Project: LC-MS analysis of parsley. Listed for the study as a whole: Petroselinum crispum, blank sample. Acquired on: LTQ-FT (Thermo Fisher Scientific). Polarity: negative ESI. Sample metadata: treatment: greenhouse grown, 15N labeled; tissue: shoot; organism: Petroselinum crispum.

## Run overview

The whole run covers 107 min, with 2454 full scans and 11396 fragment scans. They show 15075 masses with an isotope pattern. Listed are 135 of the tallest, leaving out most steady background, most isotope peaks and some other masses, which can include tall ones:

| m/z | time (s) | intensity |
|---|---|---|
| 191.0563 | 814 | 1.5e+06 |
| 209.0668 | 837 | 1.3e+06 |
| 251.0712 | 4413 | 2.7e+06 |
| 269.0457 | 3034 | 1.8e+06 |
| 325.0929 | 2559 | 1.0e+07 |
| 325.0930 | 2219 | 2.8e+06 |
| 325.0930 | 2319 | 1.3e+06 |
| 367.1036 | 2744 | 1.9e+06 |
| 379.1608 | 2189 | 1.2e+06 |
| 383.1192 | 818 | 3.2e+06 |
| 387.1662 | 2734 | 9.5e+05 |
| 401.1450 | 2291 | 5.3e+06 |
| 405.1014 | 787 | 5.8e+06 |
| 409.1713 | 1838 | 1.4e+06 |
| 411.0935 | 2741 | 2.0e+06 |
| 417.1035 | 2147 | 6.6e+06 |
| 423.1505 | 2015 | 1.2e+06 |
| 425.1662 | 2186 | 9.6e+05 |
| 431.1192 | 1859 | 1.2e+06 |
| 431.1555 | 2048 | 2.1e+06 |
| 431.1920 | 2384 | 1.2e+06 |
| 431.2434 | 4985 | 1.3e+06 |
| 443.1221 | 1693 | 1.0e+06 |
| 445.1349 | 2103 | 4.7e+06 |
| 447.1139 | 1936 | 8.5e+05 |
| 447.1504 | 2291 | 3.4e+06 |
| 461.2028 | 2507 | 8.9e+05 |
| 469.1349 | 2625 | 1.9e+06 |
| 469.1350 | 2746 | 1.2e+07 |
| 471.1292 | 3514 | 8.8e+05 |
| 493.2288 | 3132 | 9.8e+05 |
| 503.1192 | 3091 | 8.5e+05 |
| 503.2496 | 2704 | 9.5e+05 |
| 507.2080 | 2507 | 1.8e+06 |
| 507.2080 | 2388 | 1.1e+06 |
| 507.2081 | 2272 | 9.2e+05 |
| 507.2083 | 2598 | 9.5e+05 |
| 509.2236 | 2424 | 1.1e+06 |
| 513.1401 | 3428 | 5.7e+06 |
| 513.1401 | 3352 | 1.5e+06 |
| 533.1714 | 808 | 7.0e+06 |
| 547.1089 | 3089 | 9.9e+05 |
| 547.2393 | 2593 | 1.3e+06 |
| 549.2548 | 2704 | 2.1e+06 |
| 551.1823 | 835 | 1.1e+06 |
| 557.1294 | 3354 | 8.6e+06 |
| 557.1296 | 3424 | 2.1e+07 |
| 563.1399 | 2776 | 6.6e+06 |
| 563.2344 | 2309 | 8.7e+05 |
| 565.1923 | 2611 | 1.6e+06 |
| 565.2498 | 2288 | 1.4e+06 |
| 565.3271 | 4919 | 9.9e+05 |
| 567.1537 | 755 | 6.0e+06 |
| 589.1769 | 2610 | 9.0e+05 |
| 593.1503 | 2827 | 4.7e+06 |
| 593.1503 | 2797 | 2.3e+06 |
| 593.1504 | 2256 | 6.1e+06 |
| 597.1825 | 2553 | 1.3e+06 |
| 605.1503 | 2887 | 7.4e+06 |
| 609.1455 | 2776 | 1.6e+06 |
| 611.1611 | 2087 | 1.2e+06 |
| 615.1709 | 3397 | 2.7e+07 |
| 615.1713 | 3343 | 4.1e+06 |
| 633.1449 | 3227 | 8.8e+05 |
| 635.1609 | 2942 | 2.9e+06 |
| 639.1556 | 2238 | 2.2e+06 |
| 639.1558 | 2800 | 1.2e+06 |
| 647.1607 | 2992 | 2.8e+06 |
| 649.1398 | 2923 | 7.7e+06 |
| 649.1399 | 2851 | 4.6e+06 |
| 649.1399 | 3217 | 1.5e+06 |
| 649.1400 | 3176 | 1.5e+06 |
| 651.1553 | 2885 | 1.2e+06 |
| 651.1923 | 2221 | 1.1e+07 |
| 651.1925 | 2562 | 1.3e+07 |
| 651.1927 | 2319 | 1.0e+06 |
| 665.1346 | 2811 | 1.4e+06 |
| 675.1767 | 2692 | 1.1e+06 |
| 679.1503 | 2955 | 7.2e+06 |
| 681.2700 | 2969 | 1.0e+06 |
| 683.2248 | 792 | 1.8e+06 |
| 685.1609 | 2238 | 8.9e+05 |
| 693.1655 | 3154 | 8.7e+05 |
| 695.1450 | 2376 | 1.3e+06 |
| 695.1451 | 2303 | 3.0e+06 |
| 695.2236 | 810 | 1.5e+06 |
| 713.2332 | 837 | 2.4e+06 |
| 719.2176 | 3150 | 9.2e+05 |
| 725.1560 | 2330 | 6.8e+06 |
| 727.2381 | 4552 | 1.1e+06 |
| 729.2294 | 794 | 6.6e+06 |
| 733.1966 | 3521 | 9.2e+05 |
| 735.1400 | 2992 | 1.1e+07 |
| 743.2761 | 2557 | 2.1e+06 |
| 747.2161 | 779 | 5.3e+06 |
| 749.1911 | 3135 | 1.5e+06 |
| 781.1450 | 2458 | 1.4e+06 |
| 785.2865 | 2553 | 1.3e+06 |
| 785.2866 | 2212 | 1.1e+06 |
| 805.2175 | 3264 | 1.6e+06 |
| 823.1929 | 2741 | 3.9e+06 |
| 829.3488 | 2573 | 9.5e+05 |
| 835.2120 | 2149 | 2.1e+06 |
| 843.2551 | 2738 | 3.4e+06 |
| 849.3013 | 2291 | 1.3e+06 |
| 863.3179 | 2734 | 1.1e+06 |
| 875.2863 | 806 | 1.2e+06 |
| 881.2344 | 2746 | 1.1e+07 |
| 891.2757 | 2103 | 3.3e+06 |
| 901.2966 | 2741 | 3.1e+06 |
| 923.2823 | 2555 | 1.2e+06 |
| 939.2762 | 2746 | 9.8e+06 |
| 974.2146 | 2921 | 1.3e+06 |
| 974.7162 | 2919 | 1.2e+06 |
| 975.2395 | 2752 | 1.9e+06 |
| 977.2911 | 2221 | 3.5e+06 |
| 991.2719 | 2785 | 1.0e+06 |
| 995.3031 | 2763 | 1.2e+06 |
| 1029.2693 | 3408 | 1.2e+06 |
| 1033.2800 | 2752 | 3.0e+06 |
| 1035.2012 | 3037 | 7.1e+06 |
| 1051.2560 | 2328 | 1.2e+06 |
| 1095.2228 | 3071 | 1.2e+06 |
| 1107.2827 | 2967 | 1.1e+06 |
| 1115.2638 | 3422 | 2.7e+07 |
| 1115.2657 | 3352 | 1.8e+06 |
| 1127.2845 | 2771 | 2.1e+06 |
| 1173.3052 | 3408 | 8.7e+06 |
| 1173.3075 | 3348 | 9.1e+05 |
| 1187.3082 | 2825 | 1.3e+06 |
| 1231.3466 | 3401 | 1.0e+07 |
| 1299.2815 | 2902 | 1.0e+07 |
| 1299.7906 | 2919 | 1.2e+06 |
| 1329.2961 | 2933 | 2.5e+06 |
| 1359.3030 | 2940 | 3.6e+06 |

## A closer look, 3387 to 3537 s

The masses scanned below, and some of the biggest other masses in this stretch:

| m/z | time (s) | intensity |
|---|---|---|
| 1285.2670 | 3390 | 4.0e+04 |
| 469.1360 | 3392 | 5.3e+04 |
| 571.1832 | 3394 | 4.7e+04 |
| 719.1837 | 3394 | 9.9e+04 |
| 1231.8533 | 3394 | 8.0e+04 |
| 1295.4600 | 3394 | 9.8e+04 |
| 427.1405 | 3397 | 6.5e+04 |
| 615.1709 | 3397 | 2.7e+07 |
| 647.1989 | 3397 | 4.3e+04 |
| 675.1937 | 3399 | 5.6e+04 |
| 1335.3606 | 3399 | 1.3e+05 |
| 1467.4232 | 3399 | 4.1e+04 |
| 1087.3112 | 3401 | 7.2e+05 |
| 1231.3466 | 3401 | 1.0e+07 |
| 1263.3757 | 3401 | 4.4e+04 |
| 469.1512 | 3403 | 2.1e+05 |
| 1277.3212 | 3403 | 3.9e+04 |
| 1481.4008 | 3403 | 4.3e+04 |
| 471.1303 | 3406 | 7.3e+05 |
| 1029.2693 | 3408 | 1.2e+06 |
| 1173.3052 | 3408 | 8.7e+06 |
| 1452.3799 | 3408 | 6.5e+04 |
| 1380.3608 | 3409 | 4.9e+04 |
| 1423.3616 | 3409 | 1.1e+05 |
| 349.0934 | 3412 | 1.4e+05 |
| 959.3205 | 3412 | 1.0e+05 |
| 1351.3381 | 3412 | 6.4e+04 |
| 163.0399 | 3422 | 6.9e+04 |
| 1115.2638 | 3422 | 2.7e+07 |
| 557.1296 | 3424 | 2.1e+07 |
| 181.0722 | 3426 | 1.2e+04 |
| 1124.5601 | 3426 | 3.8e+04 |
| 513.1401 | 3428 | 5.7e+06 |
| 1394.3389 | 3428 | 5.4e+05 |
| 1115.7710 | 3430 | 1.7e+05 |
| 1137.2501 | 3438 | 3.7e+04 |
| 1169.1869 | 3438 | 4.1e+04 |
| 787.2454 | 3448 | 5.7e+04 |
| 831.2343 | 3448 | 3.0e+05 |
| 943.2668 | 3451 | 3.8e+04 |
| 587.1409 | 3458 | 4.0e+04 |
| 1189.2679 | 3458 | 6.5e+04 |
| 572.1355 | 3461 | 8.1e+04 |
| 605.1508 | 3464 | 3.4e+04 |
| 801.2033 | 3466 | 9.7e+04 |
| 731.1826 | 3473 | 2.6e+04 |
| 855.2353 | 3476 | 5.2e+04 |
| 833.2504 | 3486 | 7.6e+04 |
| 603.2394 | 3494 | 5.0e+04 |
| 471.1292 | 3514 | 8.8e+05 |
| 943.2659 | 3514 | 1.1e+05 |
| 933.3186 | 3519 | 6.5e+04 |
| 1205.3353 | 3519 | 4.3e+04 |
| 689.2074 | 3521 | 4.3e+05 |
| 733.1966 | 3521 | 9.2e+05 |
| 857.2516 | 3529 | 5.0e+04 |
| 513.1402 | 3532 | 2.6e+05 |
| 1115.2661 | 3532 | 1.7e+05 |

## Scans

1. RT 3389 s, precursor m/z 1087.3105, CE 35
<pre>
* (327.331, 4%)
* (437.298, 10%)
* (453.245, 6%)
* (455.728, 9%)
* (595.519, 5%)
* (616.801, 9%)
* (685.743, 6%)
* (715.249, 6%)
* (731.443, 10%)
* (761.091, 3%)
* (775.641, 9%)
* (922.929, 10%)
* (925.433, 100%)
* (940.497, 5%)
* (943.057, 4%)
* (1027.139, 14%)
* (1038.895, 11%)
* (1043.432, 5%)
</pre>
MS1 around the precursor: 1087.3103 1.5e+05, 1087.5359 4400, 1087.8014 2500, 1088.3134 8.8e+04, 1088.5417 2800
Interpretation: Ion formula probably C54H55O24-. This scan alone may not settle the call. Some main peaks are unassigned, so the spectrum may be mixed.

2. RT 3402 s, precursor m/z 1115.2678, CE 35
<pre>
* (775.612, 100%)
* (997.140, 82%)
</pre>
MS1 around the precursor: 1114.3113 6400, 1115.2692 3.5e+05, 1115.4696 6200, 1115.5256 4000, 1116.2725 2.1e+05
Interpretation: Ion formula probably C54H51O26-. This scan alone may not settle the call. Some main peaks are unassigned, so the spectrum may be mixed.

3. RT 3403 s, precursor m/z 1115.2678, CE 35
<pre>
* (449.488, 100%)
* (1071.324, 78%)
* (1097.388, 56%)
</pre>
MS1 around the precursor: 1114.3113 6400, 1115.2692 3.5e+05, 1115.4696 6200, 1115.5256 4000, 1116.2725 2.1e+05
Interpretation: Ion formula probably C54H51O26-. This scan alone may not settle the call. Some main peaks are unassigned, so the spectrum may be mixed.

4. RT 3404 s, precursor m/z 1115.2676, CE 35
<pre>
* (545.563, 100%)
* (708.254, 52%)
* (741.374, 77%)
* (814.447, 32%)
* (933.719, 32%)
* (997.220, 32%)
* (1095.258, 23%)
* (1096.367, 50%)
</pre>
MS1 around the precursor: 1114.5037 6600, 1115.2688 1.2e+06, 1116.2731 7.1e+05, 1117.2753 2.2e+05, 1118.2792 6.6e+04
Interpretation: Ion formula probably C54H51O26-. This scan alone may not settle the call. Some main peaks are unassigned, so the spectrum may be mixed.

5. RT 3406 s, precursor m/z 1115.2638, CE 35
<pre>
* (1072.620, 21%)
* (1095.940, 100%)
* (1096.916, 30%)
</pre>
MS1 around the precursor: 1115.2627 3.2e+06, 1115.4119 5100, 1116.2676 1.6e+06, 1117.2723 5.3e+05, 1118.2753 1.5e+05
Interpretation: Ion formula probably C54H51O26-. This scan alone may not settle the call. Some main peaks are unassigned, so the spectrum may be mixed.

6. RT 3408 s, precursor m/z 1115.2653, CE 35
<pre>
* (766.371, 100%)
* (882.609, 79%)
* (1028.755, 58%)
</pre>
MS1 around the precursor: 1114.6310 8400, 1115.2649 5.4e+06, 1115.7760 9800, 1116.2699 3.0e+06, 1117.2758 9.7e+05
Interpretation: Ion formula probably C54H51O26-. This scan alone may not settle the call. Some main peaks are unassigned, so the spectrum may be mixed.

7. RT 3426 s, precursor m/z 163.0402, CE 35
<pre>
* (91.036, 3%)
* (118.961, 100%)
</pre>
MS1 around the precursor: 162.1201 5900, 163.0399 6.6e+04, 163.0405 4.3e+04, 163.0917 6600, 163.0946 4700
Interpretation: Ion formula probably C9H7O3-. This scan alone may not settle the call. Some main peaks are unassigned, so the spectrum may be mixed.

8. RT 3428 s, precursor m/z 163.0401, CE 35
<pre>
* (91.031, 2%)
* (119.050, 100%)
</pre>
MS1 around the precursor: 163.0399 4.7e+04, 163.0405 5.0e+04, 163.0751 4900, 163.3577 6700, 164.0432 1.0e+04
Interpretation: Ion formula probably C9H7O3-. This scan alone may not settle the call. The spectrum may be mixed.
Fragment ions: 119.050 C8H7O- (CO2 lost)

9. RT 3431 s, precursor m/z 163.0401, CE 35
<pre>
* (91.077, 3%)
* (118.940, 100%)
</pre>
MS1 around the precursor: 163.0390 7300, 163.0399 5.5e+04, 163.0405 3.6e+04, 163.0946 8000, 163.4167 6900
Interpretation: Ion formula probably C9H7O3-. This scan alone may not settle the call. Some main peaks are unassigned, so the spectrum may be mixed. The spectrum may be mixed.

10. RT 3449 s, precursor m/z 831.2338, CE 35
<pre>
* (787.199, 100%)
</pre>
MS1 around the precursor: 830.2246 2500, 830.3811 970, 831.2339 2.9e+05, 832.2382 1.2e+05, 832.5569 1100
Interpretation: Ion formula probably C39H43O20-. This scan alone may not settle the call. Some main peaks are unassigned, so the spectrum may be mixed.

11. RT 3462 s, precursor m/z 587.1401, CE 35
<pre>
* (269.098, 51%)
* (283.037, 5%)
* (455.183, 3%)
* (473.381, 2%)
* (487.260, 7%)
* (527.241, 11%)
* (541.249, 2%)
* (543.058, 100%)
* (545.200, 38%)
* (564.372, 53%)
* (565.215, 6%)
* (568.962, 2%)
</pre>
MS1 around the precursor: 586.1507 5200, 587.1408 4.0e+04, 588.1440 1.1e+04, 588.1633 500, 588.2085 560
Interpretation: Ion formula probably C28H27O14-. Another ion of the same compound would help confirm this. Some main peaks are unassigned, so the spectrum may be mixed.

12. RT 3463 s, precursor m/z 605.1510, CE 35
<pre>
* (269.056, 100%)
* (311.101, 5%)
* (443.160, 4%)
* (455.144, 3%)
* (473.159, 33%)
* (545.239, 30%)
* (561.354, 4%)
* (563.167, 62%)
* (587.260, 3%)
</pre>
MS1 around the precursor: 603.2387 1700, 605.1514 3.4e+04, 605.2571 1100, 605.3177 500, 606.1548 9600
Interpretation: Ion formula C28H29O15-; adduct and structure open. This scan alone may not settle the call. Some main peaks are unassigned, so the spectrum may be mixed.

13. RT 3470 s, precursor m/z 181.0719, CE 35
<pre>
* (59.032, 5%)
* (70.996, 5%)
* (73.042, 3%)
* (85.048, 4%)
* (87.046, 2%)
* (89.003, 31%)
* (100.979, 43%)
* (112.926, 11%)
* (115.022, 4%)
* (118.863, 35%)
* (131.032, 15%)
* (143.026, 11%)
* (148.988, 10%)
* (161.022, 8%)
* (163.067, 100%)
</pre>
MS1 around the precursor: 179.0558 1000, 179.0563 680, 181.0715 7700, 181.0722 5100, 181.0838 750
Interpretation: Ion formula probably C6H13O6-. Some main peaks are unassigned, so the spectrum may be mixed.

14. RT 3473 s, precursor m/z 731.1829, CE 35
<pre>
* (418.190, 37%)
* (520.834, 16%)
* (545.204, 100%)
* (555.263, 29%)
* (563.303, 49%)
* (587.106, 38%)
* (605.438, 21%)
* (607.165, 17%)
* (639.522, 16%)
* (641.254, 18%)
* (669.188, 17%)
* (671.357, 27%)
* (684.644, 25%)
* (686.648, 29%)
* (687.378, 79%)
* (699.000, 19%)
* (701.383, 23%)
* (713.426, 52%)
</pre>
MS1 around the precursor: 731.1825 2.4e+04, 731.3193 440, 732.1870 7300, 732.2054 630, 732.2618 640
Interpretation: Ion formula probably C34H35O18-. Some main peaks are unassigned, so the spectrum may be mixed.

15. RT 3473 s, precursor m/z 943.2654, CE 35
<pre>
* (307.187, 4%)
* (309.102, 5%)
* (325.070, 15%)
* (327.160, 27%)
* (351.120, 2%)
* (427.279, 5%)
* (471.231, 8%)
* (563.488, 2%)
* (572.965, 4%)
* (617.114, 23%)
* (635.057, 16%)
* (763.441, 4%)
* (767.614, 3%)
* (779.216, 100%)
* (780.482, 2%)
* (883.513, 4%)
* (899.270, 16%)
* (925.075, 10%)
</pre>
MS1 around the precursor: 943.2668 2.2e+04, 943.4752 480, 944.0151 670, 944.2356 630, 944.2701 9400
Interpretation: Ion formula probably C48H47O20-. This scan alone may not settle the call.
Fragment ions: 325.070 C18H13O6- | 327.160 C20H23O4- | 471.231 C34H31O2- | 617.114 C28H25O16-

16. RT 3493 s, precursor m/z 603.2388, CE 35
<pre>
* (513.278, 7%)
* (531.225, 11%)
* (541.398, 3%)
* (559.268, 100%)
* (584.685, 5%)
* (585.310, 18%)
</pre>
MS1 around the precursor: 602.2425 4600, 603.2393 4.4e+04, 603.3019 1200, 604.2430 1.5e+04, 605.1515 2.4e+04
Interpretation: Formula: undetermined. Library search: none.

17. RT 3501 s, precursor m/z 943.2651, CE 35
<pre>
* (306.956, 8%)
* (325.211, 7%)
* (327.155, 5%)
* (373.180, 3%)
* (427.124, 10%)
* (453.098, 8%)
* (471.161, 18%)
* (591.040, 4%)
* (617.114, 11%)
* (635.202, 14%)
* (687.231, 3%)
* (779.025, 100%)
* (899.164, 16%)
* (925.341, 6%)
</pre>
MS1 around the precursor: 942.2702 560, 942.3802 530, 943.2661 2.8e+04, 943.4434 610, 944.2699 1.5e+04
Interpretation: Ion formula probably C48H47O20-. Some main peaks are unassigned, so the spectrum may be mixed.

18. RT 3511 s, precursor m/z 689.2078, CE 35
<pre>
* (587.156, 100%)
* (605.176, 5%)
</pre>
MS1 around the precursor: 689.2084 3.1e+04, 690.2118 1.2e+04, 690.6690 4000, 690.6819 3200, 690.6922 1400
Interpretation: Ion formula probably C33H37O16-. This scan alone may not settle the call.
Fragment ions: 587.156 C32H27O11-

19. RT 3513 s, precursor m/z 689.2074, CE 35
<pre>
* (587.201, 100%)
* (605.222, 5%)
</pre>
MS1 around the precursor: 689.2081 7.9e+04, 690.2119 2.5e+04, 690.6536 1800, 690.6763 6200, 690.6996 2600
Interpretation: Ion formula probably C33H37O16-. This scan alone may not settle the call.

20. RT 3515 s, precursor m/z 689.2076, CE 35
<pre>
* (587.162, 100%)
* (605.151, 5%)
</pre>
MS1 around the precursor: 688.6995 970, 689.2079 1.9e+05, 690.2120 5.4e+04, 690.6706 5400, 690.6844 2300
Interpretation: Ion formula probably C33H37O16-. This scan alone may not settle the call.
Fragment ions: 587.162 C25H31O16- (C8H6 lost) | 605.151 C28H29O15- (C5H8O lost)

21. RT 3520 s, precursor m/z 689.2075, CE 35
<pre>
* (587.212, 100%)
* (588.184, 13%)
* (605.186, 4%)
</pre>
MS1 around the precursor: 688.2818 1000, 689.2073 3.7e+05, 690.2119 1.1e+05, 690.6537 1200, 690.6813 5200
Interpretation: Ion formula probably C33H37O16-. This scan alone may not settle the call.
Fragment ions: 587.212 C30H35O12- (C3H2O4 lost) | 588.184 C29H32O13-•

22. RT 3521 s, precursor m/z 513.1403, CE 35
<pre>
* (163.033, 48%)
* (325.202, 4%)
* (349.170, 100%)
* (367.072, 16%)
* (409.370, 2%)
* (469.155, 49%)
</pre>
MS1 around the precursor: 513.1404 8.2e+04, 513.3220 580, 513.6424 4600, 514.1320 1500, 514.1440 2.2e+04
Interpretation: Ion formula C26H25O11-; adduct and structure open. This scan alone may not settle the call. Some main peaks are unassigned, so the spectrum may be mixed.

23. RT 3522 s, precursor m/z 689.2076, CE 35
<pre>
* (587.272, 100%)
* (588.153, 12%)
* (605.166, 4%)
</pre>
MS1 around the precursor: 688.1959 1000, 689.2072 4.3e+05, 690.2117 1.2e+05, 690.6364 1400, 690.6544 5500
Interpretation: Ion formula probably C33H37O16-. This scan alone may not settle the call. Some main peaks are unassigned, so the spectrum may be mixed.

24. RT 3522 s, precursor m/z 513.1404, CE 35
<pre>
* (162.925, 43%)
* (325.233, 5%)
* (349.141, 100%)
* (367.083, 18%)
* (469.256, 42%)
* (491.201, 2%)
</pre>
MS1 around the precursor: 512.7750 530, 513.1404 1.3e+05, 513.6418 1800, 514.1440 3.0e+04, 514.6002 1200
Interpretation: Ion formula C26H25O11-; adduct and structure open. This scan alone may not settle the call. Some main peaks are unassigned, so the spectrum may be mixed.

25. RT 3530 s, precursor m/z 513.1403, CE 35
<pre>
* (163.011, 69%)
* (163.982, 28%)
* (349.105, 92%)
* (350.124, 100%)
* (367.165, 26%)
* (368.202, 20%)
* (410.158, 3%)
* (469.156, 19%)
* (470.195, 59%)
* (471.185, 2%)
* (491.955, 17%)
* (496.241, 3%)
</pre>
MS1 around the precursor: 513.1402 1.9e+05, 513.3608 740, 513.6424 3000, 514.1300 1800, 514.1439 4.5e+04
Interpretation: Ion formula C26H25O11-; adduct and structure open. This scan alone may not settle the call.

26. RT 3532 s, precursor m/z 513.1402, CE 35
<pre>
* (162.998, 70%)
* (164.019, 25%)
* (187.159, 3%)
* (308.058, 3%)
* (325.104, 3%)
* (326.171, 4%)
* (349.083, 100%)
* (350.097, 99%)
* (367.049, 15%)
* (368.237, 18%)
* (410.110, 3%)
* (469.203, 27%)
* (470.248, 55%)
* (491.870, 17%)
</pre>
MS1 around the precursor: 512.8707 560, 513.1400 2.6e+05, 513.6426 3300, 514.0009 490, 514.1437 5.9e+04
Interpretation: Ion formula C26H25O11-; adduct and structure open. This scan alone may not settle the call. Some main peaks are unassigned, so the spectrum may be mixed.

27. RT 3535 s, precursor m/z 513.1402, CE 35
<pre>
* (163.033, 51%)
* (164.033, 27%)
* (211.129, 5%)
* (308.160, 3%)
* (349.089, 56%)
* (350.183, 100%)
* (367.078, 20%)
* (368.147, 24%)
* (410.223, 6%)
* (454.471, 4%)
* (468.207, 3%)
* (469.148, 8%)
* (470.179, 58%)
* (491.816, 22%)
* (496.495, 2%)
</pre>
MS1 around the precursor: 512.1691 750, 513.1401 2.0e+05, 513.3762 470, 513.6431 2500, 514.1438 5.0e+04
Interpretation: Ion formula C26H25O11-; adduct and structure open. This scan alone may not settle the call. Some main peaks are unassigned, so the spectrum may be mixed.

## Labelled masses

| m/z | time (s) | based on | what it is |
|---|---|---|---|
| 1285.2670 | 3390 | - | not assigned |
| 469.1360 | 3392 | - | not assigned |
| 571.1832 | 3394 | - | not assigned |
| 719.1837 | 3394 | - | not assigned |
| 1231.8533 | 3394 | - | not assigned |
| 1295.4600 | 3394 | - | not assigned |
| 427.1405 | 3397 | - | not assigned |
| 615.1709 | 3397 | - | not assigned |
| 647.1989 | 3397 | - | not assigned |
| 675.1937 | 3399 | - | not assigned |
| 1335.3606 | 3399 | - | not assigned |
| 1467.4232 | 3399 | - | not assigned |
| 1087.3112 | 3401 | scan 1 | tentatively C54H55O24- (the spectrum may be mixed) |
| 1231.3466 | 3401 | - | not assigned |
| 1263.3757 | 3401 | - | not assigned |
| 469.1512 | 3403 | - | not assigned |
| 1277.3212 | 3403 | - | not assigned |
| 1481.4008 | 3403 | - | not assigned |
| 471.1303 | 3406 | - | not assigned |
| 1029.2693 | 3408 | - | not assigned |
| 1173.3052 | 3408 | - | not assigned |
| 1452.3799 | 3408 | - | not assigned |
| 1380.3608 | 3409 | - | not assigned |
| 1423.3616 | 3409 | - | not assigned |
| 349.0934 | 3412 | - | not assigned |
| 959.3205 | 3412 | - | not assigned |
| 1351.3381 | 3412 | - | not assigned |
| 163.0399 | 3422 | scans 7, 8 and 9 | tentatively C9H7O3- (the spectrum may be mixed) |
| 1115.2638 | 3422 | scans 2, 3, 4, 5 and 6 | tentatively C54H51O26- (the spectrum may be mixed) |
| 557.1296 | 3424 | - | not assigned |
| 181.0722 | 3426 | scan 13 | tentatively C6H13O6- (the spectrum may be mixed) |
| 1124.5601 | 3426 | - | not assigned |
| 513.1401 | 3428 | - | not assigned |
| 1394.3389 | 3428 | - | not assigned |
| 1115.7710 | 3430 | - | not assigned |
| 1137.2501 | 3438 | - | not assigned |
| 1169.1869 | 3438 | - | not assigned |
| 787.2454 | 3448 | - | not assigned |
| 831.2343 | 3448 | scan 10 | tentatively C39H43O20- (the spectrum may be mixed) |
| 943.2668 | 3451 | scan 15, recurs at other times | tentatively C48H47O20- (perhaps background, or a peak's tail) |
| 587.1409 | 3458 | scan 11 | tentatively C28H27O14- (the spectrum may be mixed) |
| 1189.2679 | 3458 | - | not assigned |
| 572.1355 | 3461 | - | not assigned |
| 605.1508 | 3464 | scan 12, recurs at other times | probably C28H29O15- (the spectrum may be mixed) (perhaps background, or a peak's tail) |
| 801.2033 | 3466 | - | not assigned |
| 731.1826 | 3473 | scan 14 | tentatively C34H35O18- (the spectrum may be mixed) |
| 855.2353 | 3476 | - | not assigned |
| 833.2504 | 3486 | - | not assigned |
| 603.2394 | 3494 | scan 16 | not assigned |
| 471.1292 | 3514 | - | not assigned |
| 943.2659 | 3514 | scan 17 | tentatively C48H47O20- (the spectrum may be mixed) |
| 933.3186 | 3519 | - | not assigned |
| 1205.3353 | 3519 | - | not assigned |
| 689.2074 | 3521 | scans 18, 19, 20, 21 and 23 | tentatively C33H37O16- |
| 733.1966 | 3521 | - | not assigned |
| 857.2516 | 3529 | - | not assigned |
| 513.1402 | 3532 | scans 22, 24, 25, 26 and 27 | probably C26H25O11- (the spectrum may be mixed) |
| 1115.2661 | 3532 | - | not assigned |